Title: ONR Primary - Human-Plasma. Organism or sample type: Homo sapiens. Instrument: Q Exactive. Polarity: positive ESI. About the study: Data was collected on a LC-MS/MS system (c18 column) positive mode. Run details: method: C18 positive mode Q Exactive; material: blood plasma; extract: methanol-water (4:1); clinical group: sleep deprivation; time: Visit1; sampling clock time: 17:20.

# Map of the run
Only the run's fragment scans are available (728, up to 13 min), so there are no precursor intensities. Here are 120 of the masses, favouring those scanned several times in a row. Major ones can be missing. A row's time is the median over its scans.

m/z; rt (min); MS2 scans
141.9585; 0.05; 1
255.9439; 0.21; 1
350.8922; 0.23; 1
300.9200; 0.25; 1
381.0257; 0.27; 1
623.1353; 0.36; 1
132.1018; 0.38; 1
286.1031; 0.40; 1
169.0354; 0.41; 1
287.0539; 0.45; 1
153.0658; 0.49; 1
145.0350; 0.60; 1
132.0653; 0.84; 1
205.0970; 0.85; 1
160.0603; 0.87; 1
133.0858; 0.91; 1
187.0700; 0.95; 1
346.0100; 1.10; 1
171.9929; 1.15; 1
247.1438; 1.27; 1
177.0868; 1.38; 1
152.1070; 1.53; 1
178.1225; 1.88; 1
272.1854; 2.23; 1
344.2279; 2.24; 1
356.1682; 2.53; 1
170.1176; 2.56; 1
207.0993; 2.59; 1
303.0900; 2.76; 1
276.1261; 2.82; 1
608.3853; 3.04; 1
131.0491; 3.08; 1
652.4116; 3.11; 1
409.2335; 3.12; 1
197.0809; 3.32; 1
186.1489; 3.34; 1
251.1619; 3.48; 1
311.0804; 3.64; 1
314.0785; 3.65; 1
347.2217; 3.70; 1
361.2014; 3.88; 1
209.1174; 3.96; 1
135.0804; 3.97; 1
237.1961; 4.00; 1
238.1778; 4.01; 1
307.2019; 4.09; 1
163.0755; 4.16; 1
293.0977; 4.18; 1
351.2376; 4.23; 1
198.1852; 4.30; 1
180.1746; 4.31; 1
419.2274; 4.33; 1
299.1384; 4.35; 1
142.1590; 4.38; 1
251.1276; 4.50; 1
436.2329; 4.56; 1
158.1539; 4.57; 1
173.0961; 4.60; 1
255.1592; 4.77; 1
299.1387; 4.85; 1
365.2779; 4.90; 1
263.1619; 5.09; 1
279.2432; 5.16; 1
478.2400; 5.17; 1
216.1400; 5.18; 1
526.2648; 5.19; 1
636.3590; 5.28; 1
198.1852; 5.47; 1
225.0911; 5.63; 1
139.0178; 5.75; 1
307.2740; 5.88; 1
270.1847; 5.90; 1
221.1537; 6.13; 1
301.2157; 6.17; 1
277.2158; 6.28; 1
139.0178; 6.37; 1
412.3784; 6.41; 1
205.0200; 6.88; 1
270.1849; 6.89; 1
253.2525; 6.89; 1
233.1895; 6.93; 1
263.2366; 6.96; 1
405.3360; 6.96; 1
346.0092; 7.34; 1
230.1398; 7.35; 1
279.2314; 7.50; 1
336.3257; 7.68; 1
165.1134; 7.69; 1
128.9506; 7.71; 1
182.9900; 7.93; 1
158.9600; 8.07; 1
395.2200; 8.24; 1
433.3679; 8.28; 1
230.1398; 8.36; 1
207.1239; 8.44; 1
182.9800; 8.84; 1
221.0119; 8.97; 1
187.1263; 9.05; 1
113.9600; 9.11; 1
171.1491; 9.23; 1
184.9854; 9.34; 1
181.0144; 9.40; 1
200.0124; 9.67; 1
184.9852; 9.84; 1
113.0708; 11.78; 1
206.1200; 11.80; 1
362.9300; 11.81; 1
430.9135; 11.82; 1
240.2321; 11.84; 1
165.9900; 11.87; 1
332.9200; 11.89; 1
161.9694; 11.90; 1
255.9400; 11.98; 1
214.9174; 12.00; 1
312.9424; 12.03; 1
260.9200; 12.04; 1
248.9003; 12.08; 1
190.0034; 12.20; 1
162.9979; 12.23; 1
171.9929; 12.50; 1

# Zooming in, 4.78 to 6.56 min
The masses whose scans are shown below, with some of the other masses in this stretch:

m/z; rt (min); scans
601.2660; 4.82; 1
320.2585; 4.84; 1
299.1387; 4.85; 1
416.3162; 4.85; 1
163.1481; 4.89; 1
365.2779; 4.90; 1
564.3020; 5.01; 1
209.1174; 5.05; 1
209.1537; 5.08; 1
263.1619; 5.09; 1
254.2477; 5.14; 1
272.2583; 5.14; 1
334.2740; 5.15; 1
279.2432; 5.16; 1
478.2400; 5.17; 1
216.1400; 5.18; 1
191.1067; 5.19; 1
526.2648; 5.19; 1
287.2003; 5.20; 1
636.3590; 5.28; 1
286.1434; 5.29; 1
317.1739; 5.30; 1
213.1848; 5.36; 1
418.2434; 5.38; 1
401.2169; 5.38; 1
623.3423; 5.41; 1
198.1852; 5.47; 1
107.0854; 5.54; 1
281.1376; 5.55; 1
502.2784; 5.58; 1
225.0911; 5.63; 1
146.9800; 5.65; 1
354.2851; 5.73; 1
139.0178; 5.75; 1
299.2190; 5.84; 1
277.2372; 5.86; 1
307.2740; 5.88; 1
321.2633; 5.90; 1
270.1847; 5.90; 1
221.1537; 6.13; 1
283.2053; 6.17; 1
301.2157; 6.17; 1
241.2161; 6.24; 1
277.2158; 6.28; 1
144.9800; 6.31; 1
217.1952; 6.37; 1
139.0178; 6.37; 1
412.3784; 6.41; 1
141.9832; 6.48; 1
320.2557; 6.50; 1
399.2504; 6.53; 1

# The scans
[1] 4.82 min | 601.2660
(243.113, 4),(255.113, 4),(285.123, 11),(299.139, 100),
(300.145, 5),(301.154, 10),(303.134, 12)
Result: Composition C33H37N4O7+; not identified further. Likely class: Tetrapyrroles and derivatives.
Peak formulas, by exact mass: 243.113: C14H15N2O2+; 285.123: C16H17N2O3+; 299.139: C17H19N2O3+; 301.154: C17H21N2O3+; 303.134: C16H19N2O4+

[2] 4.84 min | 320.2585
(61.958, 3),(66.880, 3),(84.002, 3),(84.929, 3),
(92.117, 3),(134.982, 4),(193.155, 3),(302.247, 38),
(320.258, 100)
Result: Composition C20H34NO2+; not identified further.
Peak formulas, by exact mass: 302.247: C20H32NO+ (H2O lost); 320.258: C20H34NO2+ precursor

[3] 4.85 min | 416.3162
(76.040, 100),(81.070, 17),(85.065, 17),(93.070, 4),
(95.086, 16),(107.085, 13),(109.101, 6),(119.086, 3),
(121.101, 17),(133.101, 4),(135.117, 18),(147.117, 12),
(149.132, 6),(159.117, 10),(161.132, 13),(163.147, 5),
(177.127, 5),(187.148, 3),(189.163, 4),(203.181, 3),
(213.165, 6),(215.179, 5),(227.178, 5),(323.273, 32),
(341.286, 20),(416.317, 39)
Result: Composition C26H42NO3+; not identified further. Likely class: Steroids and steroid derivatives.
Peak formulas, by exact mass: 76.040: C2H6NO2+; 81.070: C6H9+; 85.065: C5H9O+; 93.070: C7H9+; 95.086: C7H11+; 107.085: C8H11+; 109.101: C8H13+; 121.101: C9H13+; 135.117: C10H15+; 147.117: C11H15+; 149.132: C11H17+; 159.117: C12H15+; 161.132: C12H17+; 163.147: C12H19+; 177.127: C12H17O+; 213.165: C16H21+; 215.179: C16H23+; 323.273: C24H35+ (C2H7NO3 lost); 416.317: C26H42NO3+ precursor

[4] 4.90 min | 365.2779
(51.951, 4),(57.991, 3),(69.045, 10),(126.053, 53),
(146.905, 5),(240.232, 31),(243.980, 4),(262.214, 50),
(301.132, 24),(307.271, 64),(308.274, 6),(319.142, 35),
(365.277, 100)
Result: Lauramidopropyl betaine, CCCCCCCCCCCC(=O)NCCC[N+](C)(C)CC(=O)[O-] or a close isomer (C19H38N2O3, [M+Na]+). Likely class: Carboxylic acids and derivatives.
Peak formulas, by exact mass: 57.991: CNO2+; 69.045: C3H5N2+; 126.053: C4H9NNaO2+; 240.232: C15H30NO+; 262.214: C15H29NNaO+; 307.271: C17H36N2NaO+ (C2H2O2 lost); 365.277: C19H38N2NaO3+ precursor

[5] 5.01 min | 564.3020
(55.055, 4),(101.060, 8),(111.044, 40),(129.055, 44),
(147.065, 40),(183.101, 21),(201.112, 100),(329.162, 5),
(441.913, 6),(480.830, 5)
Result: Ion C26H46NO12+, likely [M+NH4]+ of C26H42O12; structure open. Likely class: Carboxylic acids and derivatives.
Peak formulas, by exact mass: 55.055: C4H7+; 101.060: C5H9O2+; 111.044: C6H7O2+; 129.055: C6H9O3+; 147.065: C6H11O4+; 183.101: C10H15O3+; 201.112: C10H17O4+
Ranked candidates for C26H42O12 [M+NH4]+: O=C(O)CCCCC(=O)OCCCCOC(=O)CCCCC(=O)OCCCCOC(=O)CCCCC(=O)O (in silico), p=0.18; other, p=0.82

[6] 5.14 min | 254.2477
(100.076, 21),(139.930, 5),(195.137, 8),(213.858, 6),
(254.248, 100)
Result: Composition C16H32NO+; not identified further.
Peak formulas, by exact mass: 100.076: C5H10NO+; 254.248: C16H32NO+ precursor

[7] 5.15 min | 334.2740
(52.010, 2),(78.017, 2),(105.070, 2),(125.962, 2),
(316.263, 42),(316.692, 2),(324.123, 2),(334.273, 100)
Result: Composition C21H36NO2+; not identified further.
Peak formulas, by exact mass: 105.070: C8H9+; 316.263: C21H34NO+ (H2O lost); 334.273: C21H36NO2+ precursor
Ranked candidates for C21H35NO2 [M+H]+: Preubetain H, CC(O)CCCCCCCC1CC(O)C(Cc2ccccc2)N1C, p=0.08; CC(=O)N1CCC2C3CCC4CC(O)CCC4(C)C3CCC2(C)C1, p=0.04; CCC1CCC2C3C(O)CC4N(C)C(=O)CCC4(C)C3CCC12C, p=0.04; CC1C2CC3C(CCC4C5(C)CCCC43CN(CCO)C5)(C2)C1O, p=0.03; other, p=0.81

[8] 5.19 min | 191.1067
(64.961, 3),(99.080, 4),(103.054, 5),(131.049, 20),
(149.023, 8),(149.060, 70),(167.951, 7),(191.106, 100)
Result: Composition C12H15O2+; not identified further.
Peak formulas, by exact mass: 99.080: C6H11O+ (C6H4O lost); 103.054: C8H7+ (C4H8O2 lost); 131.049: C9H7O+ (C3H8O lost); 149.060: C9H9O2+ (C3H6 lost); 191.106: C12H15O2+ precursor
Ranked candidates for C12H14O2 [M+H]+: Propyl cinnamate, CCCOC(=O)C=Cc1ccccc1, p=0.45; Isopropyl cinnamate, CC(C)OC(=O)C=Cc1ccccc1, p=0.20; other, p=0.35

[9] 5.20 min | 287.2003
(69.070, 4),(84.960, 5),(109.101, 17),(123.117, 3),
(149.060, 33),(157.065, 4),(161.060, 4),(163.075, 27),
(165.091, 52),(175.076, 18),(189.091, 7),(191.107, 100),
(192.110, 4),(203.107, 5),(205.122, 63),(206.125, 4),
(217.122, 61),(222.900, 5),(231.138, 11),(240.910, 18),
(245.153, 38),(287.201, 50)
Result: Composition C19H27O2+; not identified further. Likely class: Prenol lipids.
Peak formulas, by exact mass: 69.070: C5H9+; 109.101: C8H13+; 149.060: C9H9O2+; 163.075: C10H11O2+; 165.091: C10H13O2+; 175.076: C11H11O2+; 189.091: C12H13O2+ (C7H14 lost); 191.107: C12H15O2+ (C7H12 lost); 203.107: C13H15O2+ (C6H12 lost); 205.122: C13H17O2+ (C6H10 lost); 217.122: C14H17O2+ (C5H10 lost); 231.138: C15H19O2+ (C4H8 lost); 245.153: C16H21O2+ (C3H6 lost); 287.201: C19H27O2+ precursor

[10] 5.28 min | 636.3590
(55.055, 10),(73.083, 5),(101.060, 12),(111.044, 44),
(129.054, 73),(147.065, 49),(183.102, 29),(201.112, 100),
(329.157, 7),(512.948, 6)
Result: Ion C30H54NO13+, likely [M+NH4]+ of C30H50O13; structure open.
Peak formulas, by exact mass: 55.055: C4H7+; 101.060: C5H9O2+; 111.044: C6H7O2+; 129.054: C6H9O3+; 147.065: C6H11O4+; 183.102: C10H15O3+; 201.112: C10H17O4+
Ranked candidates for C30H50O13 [M+NH4]+: O=C(O)CCCCC(=O)OCCCCOC(=O)CCCCC(=O)OCCCCOC(=O)CCCCC(=O)OCCCCO (in silico), p=0.19; other, p=0.81

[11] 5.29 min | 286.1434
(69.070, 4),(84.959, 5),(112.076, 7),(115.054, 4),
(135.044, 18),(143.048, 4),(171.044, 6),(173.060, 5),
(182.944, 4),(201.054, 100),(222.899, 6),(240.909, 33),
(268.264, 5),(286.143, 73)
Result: Composition C17H20NO3+; not identified further. Likely class: Benzodioxoles.
Peak formulas, by exact mass: 112.076: C6H10NO+; 115.054: C9H7+; 135.044: C8H7O2+; 143.048: C10H7O+; 171.044: C11H7O2+; 173.060: C11H9O2+; 201.054: C12H9O3+ (C5H11N lost); 286.143: C17H20NO3+ precursor

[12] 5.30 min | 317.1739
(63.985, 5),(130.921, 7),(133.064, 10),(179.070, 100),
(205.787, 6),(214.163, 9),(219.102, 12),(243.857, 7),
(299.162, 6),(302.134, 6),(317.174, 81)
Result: Composition C19H25O4+; not identified further.
Peak formulas, by exact mass: 133.064: C9H9O+; 179.070: C10H11O3+; 219.102: C13H15O3+ (C6H10O lost); 317.174: C19H25O4+ precursor
Ranked candidates for C19H24O4 [M+H]+: CCCc1cc2c(c(O)c1C(=O)O)C1C=CCCC1C(C)(C)O2, p=0.09; C=CC1CCC(C)=CC1c1c(O)cc(CCC)c(C(=O)O)c1O, p=0.05; COc1cc2c(c3c1CC(C)C(C)(CCC(C)=O)C3)COC2=O, p=0.05; other, p=0.81

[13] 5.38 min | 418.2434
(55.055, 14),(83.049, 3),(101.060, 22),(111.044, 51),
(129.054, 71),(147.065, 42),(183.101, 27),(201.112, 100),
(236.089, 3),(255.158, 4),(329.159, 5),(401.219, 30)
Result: Composition C20H36NO8+; not identified further.
Peak formulas, by exact mass: 55.055: C4H7+; 101.060: C5H9O2+; 111.044: C6H7O2+; 129.054: C6H9O3+; 147.065: C6H11O4+; 183.101: C10H15O3+; 201.112: C10H17O4+; 329.159: C16H25O7+ (C4H11NO lost)

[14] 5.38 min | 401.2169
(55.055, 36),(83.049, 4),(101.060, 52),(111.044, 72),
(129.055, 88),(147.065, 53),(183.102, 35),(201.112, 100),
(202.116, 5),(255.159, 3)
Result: Composition C20H33O8+; not identified further. Likely class: Carboxylic acids and derivatives.
Peak formulas, by exact mass: 55.055: C4H7+; 83.049: C5H7O+; 101.060: C5H9O2+; 111.044: C6H7O2+; 129.055: C6H9O3+; 147.065: C6H11O4+; 183.102: C10H15O3+; 201.112: C10H17O4+

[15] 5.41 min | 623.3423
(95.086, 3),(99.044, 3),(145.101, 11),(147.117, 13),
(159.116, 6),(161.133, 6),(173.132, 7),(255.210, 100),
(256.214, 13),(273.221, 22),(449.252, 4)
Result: Ion C33H51O11+, likely [M+H]+ of C33H50O11; structure open. Likely class: Steroids and steroid derivatives.
Peak formulas, by exact mass: 145.101: C11H13+; 147.117: C11H15+; 159.116: C12H15+; 161.133: C12H17+; 173.132: C13H17+; 255.210: C19H27+; 273.221: C19H29O+; 449.252: C25H37O7+
Ranked candidates for C33H50O11 [M+H]+: CC1C2C(CC3C4CCC5CC(OC6OC(C(=O)O)C(O)C(O)C6O)CCC5(C)C4CCC32C)OC12CCC(C(=O)O)CO2 (in silico), p=0.14; other, p=0.86

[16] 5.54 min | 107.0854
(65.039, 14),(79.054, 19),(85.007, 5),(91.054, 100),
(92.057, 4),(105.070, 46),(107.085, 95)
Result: Composition C8H11+; not identified further.
Peak formulas, by exact mass: 65.039: C5H5+ (C3H6 lost); 79.054: C6H7+ (C2H4 lost); 91.054: C7H7+ (CH4 lost); 107.085: C8H11+ precursor

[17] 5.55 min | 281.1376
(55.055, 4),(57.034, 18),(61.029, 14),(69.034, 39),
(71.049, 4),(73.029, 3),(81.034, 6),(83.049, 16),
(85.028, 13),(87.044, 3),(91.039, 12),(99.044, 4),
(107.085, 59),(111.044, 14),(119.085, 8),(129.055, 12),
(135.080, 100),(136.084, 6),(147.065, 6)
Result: Composition C15H21O5+; not identified further.
Peak formulas, by exact mass: 55.055: C4H7+; 57.034: C3H5O+; 61.029: C2H5O2+; 69.034: C4H5O+; 81.034: C5H5O+; 83.049: C5H7O+; 85.028: C4H5O2+; 91.039: C3H7O3+; 107.085: C8H11+; 111.044: C6H7O2+; 119.085: C9H11+; 129.055: C6H9O3+; 135.080: C9H11O+; 147.065: C6H11O4+
Ranked candidates for C15H22O6 [M+H-H2O]+: Cc1ccc(C2OC(CO)C(O)C(C(O)CO)O2)cc1C, p=0.27; Cc1ccc(C2OCC(O)C(C(O)C(O)CO)O2)cc1C, p=0.09; Cc1ccc(C2OCC(O)C(C(O)C(O)CO)O2)c(C)c1, p=0.07; other, p=0.57

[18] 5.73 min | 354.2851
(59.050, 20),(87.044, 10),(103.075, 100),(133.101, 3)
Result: Ion C17H40NO6+, likely [M+NH4]+ of C17H36O6; structure open. Likely class: Organooxygen compounds.
Peak formulas, by exact mass: 59.050: C3H7O+; 87.044: C4H7O2+; 103.075: C5H11O2+
Ranked candidates for C17H36O6 [M+NH4]+: CCCCOCCOCCOCOCCOCCOCCCC, p=0.42; other, p=0.58

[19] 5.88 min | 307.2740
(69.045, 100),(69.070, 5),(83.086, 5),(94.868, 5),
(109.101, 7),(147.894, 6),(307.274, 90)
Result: Ion C19H35N2O+, likely [M+H]+ of C19H34N2O; structure open.
Peak formulas, by exact mass: 69.045: C3H5N2+; 69.070: C5H9+; 83.086: C6H11+; 109.101: C8H13+; 307.274: C19H35N2O+ precursor

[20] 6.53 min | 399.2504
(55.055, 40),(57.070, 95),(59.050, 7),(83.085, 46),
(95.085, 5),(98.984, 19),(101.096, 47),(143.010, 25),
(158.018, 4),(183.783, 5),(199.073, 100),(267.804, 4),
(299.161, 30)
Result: Composition C18H40O7P+; not identified further. Likely class: Organic phosphoric acids and derivatives.
Peak formulas, by exact mass: 55.055: C4H7+; 57.070: C4H9+; 59.050: C3H7O+; 83.085: C6H11+; 95.085: C7H11+; 98.984: H4O4P+; 101.096: C6H13O+; 143.010: C2H8O5P+; 199.073: C6H16O5P+; 299.161: C12H28O6P+

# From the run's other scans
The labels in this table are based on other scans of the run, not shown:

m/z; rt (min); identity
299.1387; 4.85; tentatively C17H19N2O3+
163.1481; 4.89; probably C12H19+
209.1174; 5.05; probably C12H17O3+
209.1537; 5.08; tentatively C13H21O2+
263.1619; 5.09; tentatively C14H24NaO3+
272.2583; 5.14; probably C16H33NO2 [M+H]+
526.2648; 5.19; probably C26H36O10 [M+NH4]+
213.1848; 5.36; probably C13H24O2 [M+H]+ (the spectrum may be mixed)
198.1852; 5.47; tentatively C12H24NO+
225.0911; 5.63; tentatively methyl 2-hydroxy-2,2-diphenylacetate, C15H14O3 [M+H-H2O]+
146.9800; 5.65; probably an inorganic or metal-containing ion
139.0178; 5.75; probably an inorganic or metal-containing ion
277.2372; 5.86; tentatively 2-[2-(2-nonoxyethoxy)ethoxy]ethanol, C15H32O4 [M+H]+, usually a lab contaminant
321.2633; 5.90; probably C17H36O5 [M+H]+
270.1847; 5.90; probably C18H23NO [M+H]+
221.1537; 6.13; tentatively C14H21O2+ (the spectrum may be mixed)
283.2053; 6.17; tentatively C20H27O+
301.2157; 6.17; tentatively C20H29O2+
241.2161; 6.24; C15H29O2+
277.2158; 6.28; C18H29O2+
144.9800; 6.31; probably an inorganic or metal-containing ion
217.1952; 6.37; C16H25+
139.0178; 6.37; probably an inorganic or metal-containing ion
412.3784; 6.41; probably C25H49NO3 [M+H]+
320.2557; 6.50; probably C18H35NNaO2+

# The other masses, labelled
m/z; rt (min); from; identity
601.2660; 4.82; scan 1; C33H37N4O7+
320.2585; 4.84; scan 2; C20H34NO2+
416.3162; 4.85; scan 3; C26H42NO3+
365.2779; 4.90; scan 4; Lauramidopropyl betaine or an isomer, C19H38N2O3 [M+Na]+, usually a lab contaminant
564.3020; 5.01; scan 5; probably C26H42O12 [M+NH4]+
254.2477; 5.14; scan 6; C16H32NO+
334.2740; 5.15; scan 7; C21H36NO2+
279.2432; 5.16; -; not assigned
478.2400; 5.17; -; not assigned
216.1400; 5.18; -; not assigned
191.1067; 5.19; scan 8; C12H15O2+
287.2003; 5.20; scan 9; C19H27O2+
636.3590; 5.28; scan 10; probably C30H50O13 [M+NH4]+
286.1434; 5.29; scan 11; C17H20NO3+
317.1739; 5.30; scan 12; C19H25O4+
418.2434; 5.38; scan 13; C20H36NO8+
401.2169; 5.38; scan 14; C20H33O8+
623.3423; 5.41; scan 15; probably C33H50O11 [M+H]+
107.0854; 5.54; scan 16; C8H11+
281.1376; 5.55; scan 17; C15H21O5+
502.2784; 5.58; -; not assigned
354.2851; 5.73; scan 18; probably C17H36O6 [M+NH4]+
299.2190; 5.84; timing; probably [M+Na]+ of the molecule that gives 277.2372 (tentatively 2-[2-(2-nonoxyethoxy)ethoxy]ethanol), usually a lab contaminant
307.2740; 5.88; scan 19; probably C19H34N2O [M+H]+
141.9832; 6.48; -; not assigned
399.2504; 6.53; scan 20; C18H40O7P+

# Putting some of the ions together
- At 5.86 min, 2 masses probably come from one molecule, tentatively 2-[2-(2-nonoxyethoxy)ethoxy]ethanol (C15H32O4), usually a lab contaminant: 277.2372 [M+H]+ and 299.2190 [M+Na]+.